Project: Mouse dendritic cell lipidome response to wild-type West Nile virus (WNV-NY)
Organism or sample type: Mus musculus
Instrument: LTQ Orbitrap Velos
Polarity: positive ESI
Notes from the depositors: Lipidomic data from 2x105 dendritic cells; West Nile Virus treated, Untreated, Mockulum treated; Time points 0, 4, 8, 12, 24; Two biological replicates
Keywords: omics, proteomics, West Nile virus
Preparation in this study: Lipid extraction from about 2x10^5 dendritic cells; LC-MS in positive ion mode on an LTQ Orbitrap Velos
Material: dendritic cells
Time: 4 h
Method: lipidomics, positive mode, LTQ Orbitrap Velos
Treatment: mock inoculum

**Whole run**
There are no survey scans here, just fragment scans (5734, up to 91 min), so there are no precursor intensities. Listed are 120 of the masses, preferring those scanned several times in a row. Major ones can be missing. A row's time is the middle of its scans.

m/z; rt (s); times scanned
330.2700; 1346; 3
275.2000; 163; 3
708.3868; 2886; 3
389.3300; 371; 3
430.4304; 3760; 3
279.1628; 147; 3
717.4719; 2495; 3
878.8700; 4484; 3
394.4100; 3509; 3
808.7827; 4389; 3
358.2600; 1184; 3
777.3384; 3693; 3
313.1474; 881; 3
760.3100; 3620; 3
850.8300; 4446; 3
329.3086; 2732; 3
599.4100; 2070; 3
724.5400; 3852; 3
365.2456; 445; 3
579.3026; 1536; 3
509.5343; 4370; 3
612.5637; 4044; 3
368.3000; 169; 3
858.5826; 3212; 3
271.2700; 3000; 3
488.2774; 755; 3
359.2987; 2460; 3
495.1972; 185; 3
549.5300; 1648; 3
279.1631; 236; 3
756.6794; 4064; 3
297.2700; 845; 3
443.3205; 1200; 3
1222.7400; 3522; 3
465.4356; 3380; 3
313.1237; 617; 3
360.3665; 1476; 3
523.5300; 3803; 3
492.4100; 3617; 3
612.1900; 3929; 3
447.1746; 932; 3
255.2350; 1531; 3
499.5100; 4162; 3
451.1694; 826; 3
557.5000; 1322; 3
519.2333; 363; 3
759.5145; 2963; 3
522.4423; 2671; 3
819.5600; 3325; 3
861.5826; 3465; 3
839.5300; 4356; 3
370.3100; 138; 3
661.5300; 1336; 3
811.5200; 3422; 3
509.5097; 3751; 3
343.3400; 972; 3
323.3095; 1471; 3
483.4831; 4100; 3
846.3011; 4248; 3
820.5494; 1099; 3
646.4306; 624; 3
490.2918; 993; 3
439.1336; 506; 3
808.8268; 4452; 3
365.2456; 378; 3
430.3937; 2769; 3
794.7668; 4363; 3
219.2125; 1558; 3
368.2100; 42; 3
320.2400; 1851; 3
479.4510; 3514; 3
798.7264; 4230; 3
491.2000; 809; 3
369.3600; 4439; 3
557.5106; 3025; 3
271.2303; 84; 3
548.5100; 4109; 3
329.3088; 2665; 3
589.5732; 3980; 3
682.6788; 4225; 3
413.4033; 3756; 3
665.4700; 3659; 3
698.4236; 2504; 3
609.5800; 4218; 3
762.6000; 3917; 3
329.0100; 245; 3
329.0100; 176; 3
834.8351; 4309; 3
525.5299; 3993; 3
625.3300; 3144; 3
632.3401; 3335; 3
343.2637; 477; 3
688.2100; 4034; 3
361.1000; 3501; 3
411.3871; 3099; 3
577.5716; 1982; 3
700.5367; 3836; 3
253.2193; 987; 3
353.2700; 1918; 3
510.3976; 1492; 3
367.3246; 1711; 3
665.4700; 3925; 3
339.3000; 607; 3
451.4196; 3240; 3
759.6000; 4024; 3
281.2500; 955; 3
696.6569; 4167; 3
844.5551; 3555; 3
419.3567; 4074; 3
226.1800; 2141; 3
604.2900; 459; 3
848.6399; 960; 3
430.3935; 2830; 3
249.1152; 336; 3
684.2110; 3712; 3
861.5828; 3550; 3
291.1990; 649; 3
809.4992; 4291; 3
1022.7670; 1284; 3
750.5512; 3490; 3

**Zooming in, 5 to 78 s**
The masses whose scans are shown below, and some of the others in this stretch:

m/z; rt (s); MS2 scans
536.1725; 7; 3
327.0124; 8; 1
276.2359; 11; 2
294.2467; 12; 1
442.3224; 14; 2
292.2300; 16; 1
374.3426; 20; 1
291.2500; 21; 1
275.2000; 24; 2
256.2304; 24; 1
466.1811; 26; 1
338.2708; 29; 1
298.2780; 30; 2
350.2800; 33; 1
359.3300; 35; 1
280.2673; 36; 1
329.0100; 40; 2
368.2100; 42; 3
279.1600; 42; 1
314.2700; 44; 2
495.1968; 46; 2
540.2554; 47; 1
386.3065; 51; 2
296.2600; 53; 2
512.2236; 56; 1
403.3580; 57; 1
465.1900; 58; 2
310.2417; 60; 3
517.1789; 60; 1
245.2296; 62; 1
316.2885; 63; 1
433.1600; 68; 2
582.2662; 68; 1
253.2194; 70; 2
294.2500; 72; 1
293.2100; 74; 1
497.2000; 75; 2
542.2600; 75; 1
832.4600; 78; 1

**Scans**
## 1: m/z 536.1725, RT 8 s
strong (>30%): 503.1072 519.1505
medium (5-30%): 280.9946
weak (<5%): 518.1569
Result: Likely siloxane background ion. This scan alone may not settle the call.

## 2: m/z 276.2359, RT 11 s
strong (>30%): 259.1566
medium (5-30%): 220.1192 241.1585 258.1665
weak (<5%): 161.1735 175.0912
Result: Best ion formula, uncertain: C18H30NO+. This scan alone may not settle the call. Some main peaks are unassigned, so the spectrum may be mixed.

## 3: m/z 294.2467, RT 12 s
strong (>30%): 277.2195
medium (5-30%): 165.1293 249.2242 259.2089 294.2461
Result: The ion is C18H32NO2+.
Fragment ions:
165.1293 C11H17O+ loss of C7H15NO
249.2242 C17H29O+ loss of CH3NO
259.2089 C18H27O+ loss of H2O + NH3
277.2195 C18H29O2+ loss of NH3
294.2461 C18H32NO2+ (precursor)

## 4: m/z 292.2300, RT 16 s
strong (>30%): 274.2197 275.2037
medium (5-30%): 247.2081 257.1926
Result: The ion is C18H30NO2+.
Fragment ions:
247.2081 C17H27O+ loss of CH3NO
257.1926 C18H25O+ loss of H2O + NH3
274.2197 C18H28NO+ loss of H2O
275.2037 C18H27O2+ loss of NH3

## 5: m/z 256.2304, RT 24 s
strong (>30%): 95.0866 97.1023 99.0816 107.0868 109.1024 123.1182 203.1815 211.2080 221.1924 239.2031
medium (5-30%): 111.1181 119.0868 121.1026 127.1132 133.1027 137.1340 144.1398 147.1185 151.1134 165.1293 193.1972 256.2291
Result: The ion is C15H30NO2+.
Fragment ions:
95.0866 C7H11+ loss of C8H19NO2
97.1023 C7H13+ loss of C8H17NO2
99.0816 C6H11O+ loss of C9H19NO
107.0868 C8H11+
109.1024 C8H13+ loss of C7H17NO2
111.1181 C8H15+ loss of C7H15NO2
119.0868 C9H11+
121.1026 C9H13+
123.1182 C9H15+ loss of C6H15NO2
127.1132 C8H15O+ loss of C7H15NO
133.1027 C10H13+
137.1340 C10H17+ loss of C5H13NO2
193.1972 C14H25+ loss of CH5NO2
203.1815 C15H23+ loss of 2 H2O + NH3
211.2080 C14H27O+ loss of CH3NO
221.1924 C15H25O+ loss of H2O + NH3
239.2031 C15H27O2+ loss of NH3
256.2291 C15H30NO2+ (precursor)

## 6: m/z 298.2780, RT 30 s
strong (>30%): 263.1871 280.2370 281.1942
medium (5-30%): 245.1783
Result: Best ion formula, uncertain: C18H36NO2+. This scan alone may not settle the call. Some main peaks are unassigned, so the spectrum may be mixed.

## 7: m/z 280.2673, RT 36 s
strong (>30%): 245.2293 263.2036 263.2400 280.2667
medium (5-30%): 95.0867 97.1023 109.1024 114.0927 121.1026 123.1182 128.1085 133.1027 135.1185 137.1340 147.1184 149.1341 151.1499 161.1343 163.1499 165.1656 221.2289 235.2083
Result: A weak lead: FA 18:2 amide, C18H33NO, [M+H]+.
Fragment ions:
95.0867 C7H11+ loss of C11H23NO
97.1023 C7H13+ loss of C11H21NO
109.1024 C8H13+ loss of C10H21NO
114.0927 C6H12NO+ loss of C12H22
121.1026 C9H13+ loss of C9H21NO
123.1182 C9H15+ loss of C9H19NO
128.1085 C7H14NO+ loss of C11H20
133.1027 C10H13+
135.1185 C10H15+ loss of C8H19NO
137.1340 C10H17+ loss of C8H17NO
147.1184 C11H15+
149.1341 C11H17+ loss of C7H17NO
151.1499 C11H19+ loss of C7H15NO
163.1499 C12H19+ loss of C6H15NO
165.1656 C12H21+ loss of C6H13NO
221.2289 C16H29+ loss of C2H5NO
235.2083 C16H27O+ loss of C2H7N
245.2293 C18H29+ loss of H2O + NH3
263.2400 C18H31O+ loss of NH3
280.2667 C18H34NO+ (precursor)

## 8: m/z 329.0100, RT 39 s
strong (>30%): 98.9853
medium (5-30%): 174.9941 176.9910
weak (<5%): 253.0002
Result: Best ion formula, uncertain: C9H19Cl3O4P+. The selected precursor is its M+2 isotope peak.

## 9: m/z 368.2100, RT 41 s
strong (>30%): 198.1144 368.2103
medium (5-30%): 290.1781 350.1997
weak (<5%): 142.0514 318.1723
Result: Likely formula C19H29NO6 ([M+H]+, ion C19H30NO6+).
Fragment ions:
142.0514 C6H8NO3+
198.1144 C10H16NO3+ loss of C9H14O3
290.1781 C17H24NO3+ loss of C2H6O3
318.1723 C18H24NO4+
350.1997 C19H28NO5+ loss of H2O
368.2103 C19H30NO6+ (precursor)

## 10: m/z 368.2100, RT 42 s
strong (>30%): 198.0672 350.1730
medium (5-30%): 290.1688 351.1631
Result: The ion is C19H30NO6+. This scan alone may not settle the call.

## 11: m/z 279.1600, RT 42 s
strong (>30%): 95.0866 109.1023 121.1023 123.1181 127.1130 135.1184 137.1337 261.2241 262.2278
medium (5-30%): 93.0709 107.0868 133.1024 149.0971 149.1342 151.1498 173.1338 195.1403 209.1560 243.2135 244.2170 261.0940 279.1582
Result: Likely formula C16H22O4 ([M+H]+, ion C16H23O4+).
Fragment ions:
93.0709 C7H9+ loss of C9H14O4
95.0866 C7H11+ loss of C9H12O4
107.0868 C8H11+ loss of C8H12O4
109.1023 C8H13+ loss of C8H10O4
121.1023 C9H13+ loss of C7H10O4
123.1181 C9H15+ loss of C7H8O4
127.1130 C8H15O+ loss of C8H8O3
133.1024 C10H13+ loss of C6H10O4
135.1184 C10H15+ loss of C6H8O4
137.1337 C10H17+ loss of C6H6O4
149.0971 C10H13O+ loss of C6H10O3
149.1342 C11H17+ loss of C5H6O4
151.1498 C11H19+ loss of C5H4O4
173.1338 C13H17+ loss of C3H6O4
195.1403 C12H19O2+ loss of C4H4O2
209.1560 C13H21O2+ loss of C3H2O2
Possible structures for C16H22O4 [M+H]+ (probability):
Dibutyl phthalate, CCCCOC(=O)c1ccccc1C(=O)OCCCC (0.08)
Diisobutyl phthalate, CC(C)COC(=O)c1ccccc1C(=O)OCC(C)C (0.04)
something else (0.88)

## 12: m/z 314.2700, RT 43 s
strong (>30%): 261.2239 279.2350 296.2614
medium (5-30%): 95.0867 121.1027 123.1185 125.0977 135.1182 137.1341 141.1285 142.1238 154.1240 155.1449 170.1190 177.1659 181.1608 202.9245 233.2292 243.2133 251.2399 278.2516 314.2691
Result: The ion is C18H36NO3+.
Fragment ions:
95.0867 C7H11+
121.1027 C9H13+
123.1185 C9H15+ loss of C9H21NO3
125.0977 C8H13O+ loss of C10H23NO2
135.1182 C10H15+
137.1341 C10H17+ loss of C8H19NO3
141.1285 C9H17O+ loss of C9H19NO2
154.1240 C9H16NO+ loss of C9H20O2
155.1449 C10H19O+ loss of C8H17NO2
170.1190 C9H16NO2+ loss of C9H20O
181.1608 C12H21O+ loss of C6H15NO2
233.2292 C17H29+
243.2133 C18H27+
251.2399 C17H31O+ loss of CH5NO2
261.2239 C18H29O+ loss of 2 H2O + NH3
278.2516 C18H32NO+ loss of 2 H2O
279.2350 C18H31O2+ loss of H2O + NH3
296.2614 C18H34NO2+ loss of H2O
314.2691 C18H36NO3+ (precursor)

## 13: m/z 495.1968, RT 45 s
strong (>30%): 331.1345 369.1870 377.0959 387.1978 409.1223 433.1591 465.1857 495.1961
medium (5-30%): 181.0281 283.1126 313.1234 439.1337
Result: Neutral losses: CH2O to 465.1857. Candidate ion formulas, none certain: C21H37O9P2+, score 0.11.

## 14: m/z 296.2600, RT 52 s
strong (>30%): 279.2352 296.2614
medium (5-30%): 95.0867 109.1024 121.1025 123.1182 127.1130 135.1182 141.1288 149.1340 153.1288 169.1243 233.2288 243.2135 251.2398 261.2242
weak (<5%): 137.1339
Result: The ion is C18H34NO2+.
Fragment ions:
95.0867 C7H11+
109.1024 C8H13+ loss of C10H21NO2
121.1025 C9H13+ loss of C9H21NO2
123.1182 C9H15+ loss of C9H19NO2
127.1130 C8H15O+ loss of C10H19NO
135.1182 C10H15+ loss of C8H19NO2
137.1339 C10H17+ loss of C8H17NO2
141.1288 C9H17O+ loss of C9H17NO
149.1340 C11H17+ loss of C7H17NO2
153.1288 C10H17O+ loss of C8H17NO
169.1243 C10H17O2+ loss of C8H17N
233.2288 C17H29+ loss of CH5NO2
243.2135 C18H27+ loss of 2 H2O + NH3
251.2398 C17H31O+ loss of CH3NO
261.2242 C18H29O+ loss of H2O + NH3
279.2352 C18H31O2+ loss of NH3
296.2614 C18H34NO2+ (precursor)

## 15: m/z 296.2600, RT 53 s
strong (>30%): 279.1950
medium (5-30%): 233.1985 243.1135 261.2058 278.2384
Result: Best ion formula, uncertain: C18H34NO2+. Some main peaks are unassigned, so the spectrum may be mixed.

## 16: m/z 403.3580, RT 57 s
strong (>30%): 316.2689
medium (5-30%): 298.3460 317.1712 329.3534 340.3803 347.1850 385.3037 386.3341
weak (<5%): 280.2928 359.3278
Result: Neutral losses: NH3 to 386.3341. Candidate ion formulas, none certain: C22H47N2O4+, score 0.10.

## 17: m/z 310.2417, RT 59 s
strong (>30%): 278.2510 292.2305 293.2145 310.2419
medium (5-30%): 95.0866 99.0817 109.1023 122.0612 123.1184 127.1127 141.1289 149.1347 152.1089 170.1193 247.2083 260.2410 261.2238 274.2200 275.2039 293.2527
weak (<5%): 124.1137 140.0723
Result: The ion is C18H32NO3+.
Fragment ions:
95.0866 C7H11+
99.0817 C6H11O+
109.1023 C8H13+
122.0612 C7H8NO+ loss of C11H24O2
123.1184 C9H15+ loss of C9H17NO3
124.1137 C8H14N+ loss of C10H18O3
127.1127 C8H15O+ loss of C10H17NO2
140.0723 C7H10NO2+ loss of C11H22O
141.1289 C9H17O+ loss of C9H15NO2
149.1347 C11H17+ loss of C7H15NO3
152.1089 C9H14NO+ loss of C9H18O2
170.1193 C9H16NO2+ loss of C9H16O
247.2083 C17H27O+ loss of CH5NO2
274.2200 C18H28NO+ loss of 2 H2O
275.2039 C18H27O2+ loss of H2O + NH3
292.2305 C18H30NO2+ loss of H2O
293.2145 C18H29O3+ loss of NH3
310.2419 C18H32NO3+ (precursor)

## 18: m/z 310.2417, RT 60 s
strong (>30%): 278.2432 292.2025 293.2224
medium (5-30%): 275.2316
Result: The ion is C18H32NO3+. This scan alone may not settle the call.

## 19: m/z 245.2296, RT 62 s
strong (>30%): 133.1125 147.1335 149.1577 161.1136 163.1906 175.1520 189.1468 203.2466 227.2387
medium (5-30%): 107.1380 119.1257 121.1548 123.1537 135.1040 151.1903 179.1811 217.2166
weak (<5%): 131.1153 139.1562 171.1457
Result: Best ion formula, uncertain: C18H29+. This scan alone may not settle the call. Some main peaks are unassigned, so the spectrum may be mixed.

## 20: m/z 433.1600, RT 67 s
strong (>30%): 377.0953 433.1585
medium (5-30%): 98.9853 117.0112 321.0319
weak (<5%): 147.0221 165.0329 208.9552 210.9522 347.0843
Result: Best ion formula, uncertain: C19H31O7P2+.
Fragment ions:
98.9853 H4O4P+
147.0221 C5H8O3P+
165.0329 C5H10O4P+
321.0319 C11H15O7P2+ loss of C8H16
347.0843 C14H21O6P2+ loss of C5H10O
377.0953 C15H23O7P2+ loss of C4H8
433.1585 C19H31O7P2+ (precursor)
Possible structures for C19H30O7P2 [M+H]+ (probability):
CC(C)(C)c1ccc(OP2(=O)OCC3(COP(=O)(O)C3)CO2)c(C(C)(C)C)c1 (in silico) (0.16)
something else (0.84)

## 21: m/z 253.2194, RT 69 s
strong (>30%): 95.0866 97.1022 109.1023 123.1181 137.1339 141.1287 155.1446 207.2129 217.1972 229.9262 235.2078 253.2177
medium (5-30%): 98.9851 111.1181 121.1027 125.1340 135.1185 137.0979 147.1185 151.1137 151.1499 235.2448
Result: Best ion formula, uncertain: C16H29O2+.
Fragment ions:
95.0866 C7H11+ loss of C9H18O2
97.1022 C7H13+ loss of C9H16O2
109.1023 C8H13+ loss of C8H16O2
111.1181 C8H15+ loss of C8H14O2
121.1027 C9H13+ loss of C7H16O2
123.1181 C9H15+ loss of C7H14O2
125.1340 C9H17+ loss of C7H12O2
135.1185 C10H15+ loss of C6H14O2
137.0979 C9H13O+ loss of C7H16O
137.1339 C10H17+ loss of C6H12O2
141.1287 C9H17O+ loss of C7H12O
151.1137 C10H15O+ loss of C6H14O
151.1499 C11H19+ loss of C5H10O2
155.1446 C10H19O+ loss of C6H10O
207.2129 C15H27+ loss of CH2O2
217.1972 C16H25+ loss of 2 H2O
235.2078 C16H27O+ loss of H2O
253.2177 C16H29O2+ (precursor)

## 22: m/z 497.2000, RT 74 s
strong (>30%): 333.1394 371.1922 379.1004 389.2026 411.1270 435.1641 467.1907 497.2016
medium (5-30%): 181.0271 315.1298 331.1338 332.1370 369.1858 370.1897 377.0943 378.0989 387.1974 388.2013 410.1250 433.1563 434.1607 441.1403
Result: Neutral losses: CH2O to 467.1907. Candidate ion formulas, none certain: C23H33N2O8S+, score 0.10.

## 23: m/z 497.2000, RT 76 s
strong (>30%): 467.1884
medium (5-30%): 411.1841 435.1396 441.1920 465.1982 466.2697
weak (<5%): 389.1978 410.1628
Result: The ion is best explained as C22H23F2N10O2+.
Fragment ions:
465.1982 C21H22FN10O2+ loss of CHF
467.1884 C21H21F2N10O+ loss of CH2O

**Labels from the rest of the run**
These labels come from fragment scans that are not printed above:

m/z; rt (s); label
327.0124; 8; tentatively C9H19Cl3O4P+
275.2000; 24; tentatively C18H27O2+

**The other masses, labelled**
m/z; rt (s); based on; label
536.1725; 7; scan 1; probably a siloxane background ion
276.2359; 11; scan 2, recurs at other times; tentatively C18H30NO+ (the spectrum may be mixed) (perhaps background, or a peak's tail)
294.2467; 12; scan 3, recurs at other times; C18H32NO2+ (perhaps background, or a peak's tail)
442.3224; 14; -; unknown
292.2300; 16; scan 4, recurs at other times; C18H30NO2+ (perhaps background, or a peak's tail)
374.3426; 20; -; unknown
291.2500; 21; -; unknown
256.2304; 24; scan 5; C15H30NO2+
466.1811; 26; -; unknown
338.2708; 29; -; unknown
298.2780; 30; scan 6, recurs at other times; tentatively C18H36NO2+ (the spectrum may be mixed) (perhaps background, or a peak's tail)
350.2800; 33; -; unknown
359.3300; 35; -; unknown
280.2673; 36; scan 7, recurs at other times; tentatively FA 18:2 amide, C18H33NO [M+H]+ (perhaps background, or a peak's tail)
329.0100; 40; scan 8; perhaps an isotope peak of C9H19Cl3O4P+
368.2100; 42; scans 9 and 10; probably C19H29NO6 [M+H]+
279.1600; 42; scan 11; probably C16H22O4 [M+H]+
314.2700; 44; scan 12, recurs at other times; C18H36NO3+ (perhaps background, or a peak's tail)
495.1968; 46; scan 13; unknown
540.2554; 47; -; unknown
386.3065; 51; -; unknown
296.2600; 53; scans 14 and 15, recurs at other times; C18H34NO2+ (perhaps background, or a peak's tail)
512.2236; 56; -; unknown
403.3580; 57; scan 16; unknown
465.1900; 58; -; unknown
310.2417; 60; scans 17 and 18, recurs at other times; C18H32NO3+ (perhaps background, or a peak's tail)
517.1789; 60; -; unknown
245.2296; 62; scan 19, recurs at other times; tentatively C18H29+ (the spectrum may be mixed) (perhaps background, or a peak's tail)
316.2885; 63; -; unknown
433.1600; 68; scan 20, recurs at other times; tentatively C19H31O7P2+ (perhaps background, or a peak's tail)
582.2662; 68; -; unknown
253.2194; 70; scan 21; tentatively C16H29O2+
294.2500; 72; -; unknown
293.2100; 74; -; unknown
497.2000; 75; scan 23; C22H23F2N10O2+
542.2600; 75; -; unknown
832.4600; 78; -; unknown